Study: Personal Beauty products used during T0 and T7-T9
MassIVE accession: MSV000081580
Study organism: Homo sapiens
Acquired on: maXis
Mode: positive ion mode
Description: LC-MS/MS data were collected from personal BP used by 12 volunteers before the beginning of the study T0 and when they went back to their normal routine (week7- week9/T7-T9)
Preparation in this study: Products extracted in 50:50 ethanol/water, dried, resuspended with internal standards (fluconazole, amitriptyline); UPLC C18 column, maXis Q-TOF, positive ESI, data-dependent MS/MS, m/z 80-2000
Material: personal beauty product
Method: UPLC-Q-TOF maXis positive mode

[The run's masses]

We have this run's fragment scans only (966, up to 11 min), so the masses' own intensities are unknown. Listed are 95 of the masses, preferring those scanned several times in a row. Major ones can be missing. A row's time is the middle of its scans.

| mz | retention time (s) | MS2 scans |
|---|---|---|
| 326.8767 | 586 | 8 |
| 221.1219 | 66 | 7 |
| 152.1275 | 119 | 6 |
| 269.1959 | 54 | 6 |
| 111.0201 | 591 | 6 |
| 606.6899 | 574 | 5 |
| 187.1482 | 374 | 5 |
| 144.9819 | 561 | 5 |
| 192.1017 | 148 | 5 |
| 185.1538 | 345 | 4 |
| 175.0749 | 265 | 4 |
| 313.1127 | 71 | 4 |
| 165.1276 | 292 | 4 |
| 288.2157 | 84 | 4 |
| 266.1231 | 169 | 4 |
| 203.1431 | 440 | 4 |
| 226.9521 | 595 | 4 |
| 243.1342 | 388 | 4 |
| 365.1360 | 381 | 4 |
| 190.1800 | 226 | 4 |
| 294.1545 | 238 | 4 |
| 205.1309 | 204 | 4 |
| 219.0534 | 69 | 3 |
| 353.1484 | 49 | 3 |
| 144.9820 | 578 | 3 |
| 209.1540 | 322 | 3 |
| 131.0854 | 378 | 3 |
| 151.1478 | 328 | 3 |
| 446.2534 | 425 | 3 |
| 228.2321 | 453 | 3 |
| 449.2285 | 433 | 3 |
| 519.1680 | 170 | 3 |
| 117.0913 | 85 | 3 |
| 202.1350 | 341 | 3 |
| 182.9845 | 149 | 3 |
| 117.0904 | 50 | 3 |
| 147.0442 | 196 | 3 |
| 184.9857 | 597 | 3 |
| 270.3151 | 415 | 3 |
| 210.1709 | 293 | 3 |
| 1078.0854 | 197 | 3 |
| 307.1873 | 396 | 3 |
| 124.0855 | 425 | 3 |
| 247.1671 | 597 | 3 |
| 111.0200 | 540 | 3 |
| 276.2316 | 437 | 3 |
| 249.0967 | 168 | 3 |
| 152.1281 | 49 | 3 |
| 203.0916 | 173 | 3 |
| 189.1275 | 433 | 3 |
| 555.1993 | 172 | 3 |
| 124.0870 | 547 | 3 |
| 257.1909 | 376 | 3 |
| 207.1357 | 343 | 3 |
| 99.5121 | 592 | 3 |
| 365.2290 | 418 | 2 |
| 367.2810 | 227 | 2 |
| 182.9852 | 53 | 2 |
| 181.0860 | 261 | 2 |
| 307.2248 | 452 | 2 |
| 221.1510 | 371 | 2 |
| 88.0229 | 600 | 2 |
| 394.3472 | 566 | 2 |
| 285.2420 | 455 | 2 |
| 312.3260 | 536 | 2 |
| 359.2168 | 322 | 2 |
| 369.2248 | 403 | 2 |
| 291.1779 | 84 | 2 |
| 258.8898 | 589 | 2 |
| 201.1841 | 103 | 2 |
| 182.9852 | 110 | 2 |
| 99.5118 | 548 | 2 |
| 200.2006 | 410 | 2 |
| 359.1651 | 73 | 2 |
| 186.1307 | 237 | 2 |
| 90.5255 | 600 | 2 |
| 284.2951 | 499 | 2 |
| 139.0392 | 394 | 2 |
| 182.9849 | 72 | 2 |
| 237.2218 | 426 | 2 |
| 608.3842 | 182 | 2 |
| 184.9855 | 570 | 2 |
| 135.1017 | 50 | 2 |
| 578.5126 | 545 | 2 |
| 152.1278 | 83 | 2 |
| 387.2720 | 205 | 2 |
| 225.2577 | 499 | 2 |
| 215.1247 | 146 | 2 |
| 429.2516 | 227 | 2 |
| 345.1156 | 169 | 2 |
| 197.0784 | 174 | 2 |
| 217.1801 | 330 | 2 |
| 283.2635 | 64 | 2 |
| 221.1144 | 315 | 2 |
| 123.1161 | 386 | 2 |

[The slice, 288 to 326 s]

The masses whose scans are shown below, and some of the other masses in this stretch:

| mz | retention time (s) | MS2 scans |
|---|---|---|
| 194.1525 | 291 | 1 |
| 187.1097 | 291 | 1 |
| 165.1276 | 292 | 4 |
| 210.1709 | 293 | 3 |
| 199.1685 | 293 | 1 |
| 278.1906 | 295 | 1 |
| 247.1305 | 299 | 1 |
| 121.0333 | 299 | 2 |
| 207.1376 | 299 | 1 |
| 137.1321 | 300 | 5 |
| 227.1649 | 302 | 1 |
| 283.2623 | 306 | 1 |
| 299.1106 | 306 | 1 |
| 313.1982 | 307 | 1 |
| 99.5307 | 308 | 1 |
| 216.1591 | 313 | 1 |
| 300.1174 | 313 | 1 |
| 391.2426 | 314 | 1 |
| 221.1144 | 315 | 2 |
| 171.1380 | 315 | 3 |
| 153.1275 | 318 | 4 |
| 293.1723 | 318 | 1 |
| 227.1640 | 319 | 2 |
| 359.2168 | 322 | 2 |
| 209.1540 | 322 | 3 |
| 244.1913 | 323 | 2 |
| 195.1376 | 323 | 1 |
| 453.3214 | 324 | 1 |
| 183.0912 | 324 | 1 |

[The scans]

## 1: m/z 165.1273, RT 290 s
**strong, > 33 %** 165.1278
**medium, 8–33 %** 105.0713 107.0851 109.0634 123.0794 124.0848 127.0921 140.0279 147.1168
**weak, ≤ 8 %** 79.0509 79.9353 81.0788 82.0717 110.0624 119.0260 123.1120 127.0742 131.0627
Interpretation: C11H17O+; most likely C11H16O as [M+H]+. No structure assigned.

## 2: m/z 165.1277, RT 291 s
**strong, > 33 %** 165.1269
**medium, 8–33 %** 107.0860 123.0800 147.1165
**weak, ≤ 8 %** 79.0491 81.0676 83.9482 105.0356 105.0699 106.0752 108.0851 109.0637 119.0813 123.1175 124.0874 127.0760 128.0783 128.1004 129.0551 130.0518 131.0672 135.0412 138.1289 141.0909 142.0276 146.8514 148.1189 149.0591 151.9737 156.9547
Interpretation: C11H17O+; most likely C11H16O as [M+H]+. No structure assigned.

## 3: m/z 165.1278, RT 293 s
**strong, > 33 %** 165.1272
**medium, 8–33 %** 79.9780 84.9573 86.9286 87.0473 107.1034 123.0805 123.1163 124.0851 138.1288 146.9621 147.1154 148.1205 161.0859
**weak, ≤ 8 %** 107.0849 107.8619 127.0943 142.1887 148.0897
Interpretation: Tentative composition C11H17O+.

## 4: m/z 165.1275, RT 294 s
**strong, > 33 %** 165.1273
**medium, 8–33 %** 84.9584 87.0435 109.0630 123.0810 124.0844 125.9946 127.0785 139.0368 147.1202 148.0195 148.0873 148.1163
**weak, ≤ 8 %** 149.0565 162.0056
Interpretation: C11H17O+; most likely C11H16O as [M+H]+. No structure assigned.

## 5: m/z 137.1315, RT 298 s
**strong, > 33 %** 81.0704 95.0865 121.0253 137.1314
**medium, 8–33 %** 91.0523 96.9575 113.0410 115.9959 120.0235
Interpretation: The ion is C10H17+. A better scan would help confirm this.

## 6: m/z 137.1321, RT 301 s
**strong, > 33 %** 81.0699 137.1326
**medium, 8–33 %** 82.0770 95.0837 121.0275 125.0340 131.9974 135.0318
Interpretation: The ion is C10H17+. A better scan would help confirm this.

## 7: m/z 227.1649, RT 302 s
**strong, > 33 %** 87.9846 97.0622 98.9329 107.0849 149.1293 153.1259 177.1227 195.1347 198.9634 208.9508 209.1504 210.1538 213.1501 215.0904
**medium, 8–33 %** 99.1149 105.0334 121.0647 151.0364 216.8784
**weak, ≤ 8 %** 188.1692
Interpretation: C13H23O3+; most likely C13H22O3 as [M+H]+. No structure assigned. Some main peaks are unassigned, so the spectrum may be mixed.

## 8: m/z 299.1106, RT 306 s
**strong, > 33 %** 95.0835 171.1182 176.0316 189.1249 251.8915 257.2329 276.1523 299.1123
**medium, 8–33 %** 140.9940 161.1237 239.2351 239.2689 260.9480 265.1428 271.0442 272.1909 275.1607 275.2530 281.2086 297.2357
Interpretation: The ion is C12H20NaO7+. This ion alone may not settle the call. Some main peaks are unassigned, so the spectrum may be mixed.

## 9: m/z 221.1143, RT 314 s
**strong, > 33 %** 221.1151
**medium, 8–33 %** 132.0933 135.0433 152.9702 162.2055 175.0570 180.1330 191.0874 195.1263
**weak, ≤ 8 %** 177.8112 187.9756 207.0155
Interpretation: Tentative composition C11H18NaO3+. This ion alone may not settle the call.

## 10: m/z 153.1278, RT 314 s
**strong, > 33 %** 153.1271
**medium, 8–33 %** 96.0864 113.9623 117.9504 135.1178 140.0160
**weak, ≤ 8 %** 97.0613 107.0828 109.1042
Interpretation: C10H17O+; most likely C10H16O as [M+H]+. No structure assigned.

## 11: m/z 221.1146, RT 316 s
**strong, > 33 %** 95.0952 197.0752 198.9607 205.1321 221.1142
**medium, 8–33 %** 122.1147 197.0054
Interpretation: Tentative composition C11H18NaO3+. This ion alone may not settle the call. Some main peaks are unassigned, so the spectrum may be mixed.

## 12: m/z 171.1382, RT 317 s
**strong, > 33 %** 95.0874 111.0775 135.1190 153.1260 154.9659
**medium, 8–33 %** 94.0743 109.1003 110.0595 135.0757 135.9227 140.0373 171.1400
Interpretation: The ion is C10H19O2+.

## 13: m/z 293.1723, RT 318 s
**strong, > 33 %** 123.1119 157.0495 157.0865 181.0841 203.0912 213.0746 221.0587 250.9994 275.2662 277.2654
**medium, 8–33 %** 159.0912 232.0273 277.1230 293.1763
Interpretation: Tentative composition C15H26NaO4+. This ion alone may not settle the call. Some main peaks are unassigned, so the spectrum may be mixed.

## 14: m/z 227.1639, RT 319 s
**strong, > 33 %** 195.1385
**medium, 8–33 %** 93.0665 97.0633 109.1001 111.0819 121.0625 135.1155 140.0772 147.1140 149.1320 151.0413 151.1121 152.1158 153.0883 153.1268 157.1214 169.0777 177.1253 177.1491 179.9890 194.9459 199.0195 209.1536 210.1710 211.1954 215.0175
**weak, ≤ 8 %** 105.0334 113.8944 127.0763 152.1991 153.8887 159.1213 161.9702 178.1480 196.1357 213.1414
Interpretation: C13H23O3+; most likely C13H22O3 as [M+H]+. No structure assigned.
Annotated peaks:
  209.1536: C13H21O2+ (loss of H2O)
  195.1385: C12H19O2+ (loss of CH4O)
  177.1491: C9H21O3+ (loss of C4H2)
  157.1214: C9H17O2+ (loss of C4H6O)
  153.1268: C10H17O+ (loss of C3H6O2)
  151.1121: C10H15O+ (loss of C3H8O2)
  149.1320: C11H17+ (loss of C2H6O3)
  135.1155: C10H15+ (loss of C3H8O3)
  127.0763: C7H11O2+
  109.1001: C8H13+
  105.0334: C7H5O+
  97.0633: C6H9O+
Possible structures for C13H22O3 [M+H]+ (probability):
  Methyl dihydrojasmonate, CCCCCC1C(=O)CCC1CC(=O)OC: 0.24
  methyl 2-(1-hydroxy-2-pentylcyclopent-2-en-1-yl)acetate, CCCCCC1=CCCC1(O)CC(=O)OC: 0.09
  methyl 2-[2-(3-methylbutyl)-3-oxocyclopentyl]acetate, COC(=O)CC1CCC(=O)C1CCC(C)C: 0.06
  something else: 0.61

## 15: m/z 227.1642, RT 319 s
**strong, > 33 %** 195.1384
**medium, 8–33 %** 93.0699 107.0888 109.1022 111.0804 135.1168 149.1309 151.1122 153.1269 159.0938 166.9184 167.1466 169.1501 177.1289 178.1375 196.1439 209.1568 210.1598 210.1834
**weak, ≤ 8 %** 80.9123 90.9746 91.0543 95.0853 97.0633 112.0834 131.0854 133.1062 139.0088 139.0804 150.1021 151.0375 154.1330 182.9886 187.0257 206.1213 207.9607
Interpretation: The ion is C13H23O3+. Class: Fatty Acyls.
Annotated peaks:
  195.1384: C12H19O2+ (loss of CH4O)
  153.1269: C10H17O+ (loss of C3H6O2)
  151.1122: C10H15O+ (loss of C3H8O2)
  149.1309: C11H17+ (loss of C2H6O3)
  135.1168: C10H15+ (loss of C3H8O3)
  131.0854: C10H11+
  111.0804: C7H11O+
  109.1022: C8H13+
  97.0633: C6H9O+
  95.0853: C7H11+
  93.0699: C7H9+
  91.0543: C7H7+

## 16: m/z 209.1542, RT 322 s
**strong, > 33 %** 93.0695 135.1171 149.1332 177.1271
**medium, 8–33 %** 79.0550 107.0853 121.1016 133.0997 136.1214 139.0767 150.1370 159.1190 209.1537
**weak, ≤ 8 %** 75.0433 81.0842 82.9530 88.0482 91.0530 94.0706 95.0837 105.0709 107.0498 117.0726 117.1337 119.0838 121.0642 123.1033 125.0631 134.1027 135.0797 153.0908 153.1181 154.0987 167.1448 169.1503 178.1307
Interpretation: The ion is C13H21O2+. Class: Fatty Acyls.
Annotated peaks:
  209.1537: precursor
  177.1271: C12H17O+ (loss of CH4O)
  153.0908: C9H13O2+ (loss of C4H8)
  149.1332: C11H17+ (loss of C2H4O2)
  135.1171: C10H15+ (loss of C3H6O2)
  135.0797: C9H11O+ (loss of C4H10O)
  133.0997: C10H13+ (loss of C3H8O2)
  121.1016: C9H13+ (loss of C4H8O2)
  121.0642: C8H9O+ (loss of C5H12O)
  107.0853: C8H11+
  107.0498: C7H7O+
  105.0709: C8H9+
  93.0695: C7H9+
  91.0530: C7H7+
  79.0550: C6H7+

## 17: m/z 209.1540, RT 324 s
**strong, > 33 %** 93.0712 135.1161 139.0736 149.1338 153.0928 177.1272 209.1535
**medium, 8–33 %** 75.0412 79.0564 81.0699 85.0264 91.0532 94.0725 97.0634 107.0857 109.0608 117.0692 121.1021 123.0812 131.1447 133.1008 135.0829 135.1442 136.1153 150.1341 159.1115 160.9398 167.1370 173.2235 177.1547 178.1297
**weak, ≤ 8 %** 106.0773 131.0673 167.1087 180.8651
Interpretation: The ion is C13H21O2+. A better scan would help confirm this.
Annotated peaks:
  209.1535: precursor
  177.1272: C12H17O+ (loss of CH4O)
  149.1338: C11H17+ (loss of C2H4O2)
  135.1161: C10H15+ (loss of C3H6O2)
  133.1008: C10H13+ (loss of C3H8O2)
  123.0812: C8H11O+ (loss of C5H10O)
  121.1021: C9H13+ (loss of C4H8O2)
  107.0857: C8H11+
  97.0634: C6H9O+
  93.0712: C7H9+
  91.0532: C7H7+
  81.0699: C6H9+
Possible structures (probability):
  Methyl dihydrojasmonate, CCCCCC1C(=O)CCC1CC(=O)OC as [M+H-H2O]+: 0.29
  COC(=O)CC1CC2CC1C1CCCC21 as [M+H]+: 0.03
  methyl (E)-3-(2,6,6-trimethylcyclohexen-1-yl)prop-2-enoate, COC(=O)C=CC1=C(C)CCCC1(C)C as [M+H]+: 0.03
  something else: 0.65

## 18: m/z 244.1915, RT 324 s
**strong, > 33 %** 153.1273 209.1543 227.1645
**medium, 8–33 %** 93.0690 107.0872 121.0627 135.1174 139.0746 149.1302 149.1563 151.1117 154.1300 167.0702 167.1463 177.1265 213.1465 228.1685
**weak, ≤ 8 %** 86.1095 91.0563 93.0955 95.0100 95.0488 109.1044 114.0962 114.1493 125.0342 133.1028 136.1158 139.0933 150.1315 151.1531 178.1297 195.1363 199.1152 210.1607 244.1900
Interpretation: [M+NH4]+ of C13H22O3; probably Methyl dihydrojasmonate, CCCCCC1C(=O)CCC1CC(=O)OC or a near isomer.
Annotated peaks:
  244.1900: precursor
  227.1645: C13H23O3+ (loss of NH3)
  213.1465: C12H21O3+ (loss of CH5N)
  209.1543: C13H21O2+ (loss of H2O + NH3)
  195.1363: C12H19O2+
  177.1265: C12H17O+
  153.1273: C10H17O+ (loss of C3H9NO2)
  151.1117: C10H15O+
  135.1174: C10H15+
  95.0488: C6H7O+
  93.0690: C7H9+
Possible structures for C13H22O3 [M+NH4]+ (probability):
  Methyl dihydrojasmonate, CCCCCC1C(=O)CCC1CC(=O)OC: 0.35
  methyl 2-(3-oxo-1-pentylcyclopentyl)acetate, CCCCCC1(CC(=O)OC)CCC(=O)C1: 0.04
  methyl 2-(5-tert-butyl-2-oxocyclohexyl)acetate, COC(=O)CC1CC(C(C)(C)C)CCC1=O: 0.03
  methyl (3S)-3-[(1S)-2-oxocyclopentyl]heptanoate, CCCCC(CC(=O)OC)C1CCCC1=O: 0.03
  something else: 0.55

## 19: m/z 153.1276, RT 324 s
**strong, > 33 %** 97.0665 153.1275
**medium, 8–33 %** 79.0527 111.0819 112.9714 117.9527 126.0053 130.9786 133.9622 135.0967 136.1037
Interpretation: The ion is C10H17O+. A better scan would help confirm this.

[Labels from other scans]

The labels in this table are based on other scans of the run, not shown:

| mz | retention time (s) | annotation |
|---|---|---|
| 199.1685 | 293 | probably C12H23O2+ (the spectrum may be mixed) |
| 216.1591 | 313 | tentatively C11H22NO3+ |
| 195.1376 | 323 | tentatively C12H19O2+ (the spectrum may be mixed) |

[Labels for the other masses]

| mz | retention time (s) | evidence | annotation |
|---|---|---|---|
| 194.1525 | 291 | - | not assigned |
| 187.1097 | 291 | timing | probably [M+Na]+ of the molecule that gives 165.1276 (C11H16O) |
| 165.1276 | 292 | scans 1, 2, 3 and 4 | probably C11H16O [M+H]+ |
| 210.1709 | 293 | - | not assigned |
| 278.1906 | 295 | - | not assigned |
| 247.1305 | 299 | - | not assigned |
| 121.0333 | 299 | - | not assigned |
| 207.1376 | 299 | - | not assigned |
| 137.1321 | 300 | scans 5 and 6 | probably C10H17+ |
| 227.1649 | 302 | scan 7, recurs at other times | probably C13H22O3 [M+H]+ (the spectrum may be mixed) (perhaps background, or a peak's tail) |
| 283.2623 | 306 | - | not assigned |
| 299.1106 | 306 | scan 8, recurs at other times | probably C12H20NaO7+ (the spectrum may be mixed) (perhaps background, or a peak's tail) |
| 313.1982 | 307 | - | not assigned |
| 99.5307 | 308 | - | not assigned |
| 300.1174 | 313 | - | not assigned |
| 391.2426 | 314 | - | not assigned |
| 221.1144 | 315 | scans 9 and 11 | tentatively C11H18NaO3+ |
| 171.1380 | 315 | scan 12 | probably C10H19O2+ |
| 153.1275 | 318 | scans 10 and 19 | probably C10H16O [M+H]+ |
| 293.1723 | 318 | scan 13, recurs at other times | tentatively C15H26NaO4+ (the spectrum may be mixed) (perhaps background, or a peak's tail) |
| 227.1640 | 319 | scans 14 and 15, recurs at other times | probably C13H22O3 [M+H]+ (perhaps background, or a peak's tail) |
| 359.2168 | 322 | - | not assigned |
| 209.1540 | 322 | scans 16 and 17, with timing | probably [M+H-H2O]+ of the molecule that gives 244.1913 (likely Methyl dihydrojasmonate or an isomer) |
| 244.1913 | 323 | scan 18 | likely Methyl dihydrojasmonate or an isomer, C13H22O3 [M+NH4]+ |
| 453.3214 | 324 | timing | probably [2M+H]+ of the molecule that gives 244.1913 (likely Methyl dihydrojasmonate or an isomer) |
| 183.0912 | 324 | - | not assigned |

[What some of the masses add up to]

- At 292 s, 2 masses probably come from one molecule, C11H16O: 165.1276 [M+H]+ and 187.1097 [M+Na]+.
- At 323 s, 3 masses probably come from one molecule, likely Methyl dihydrojasmonate or an isomer (C13H22O3): 244.1913 [M+NH4]+, 209.1540 [M+H-H2O]+ and 453.3214 [2M+H]+.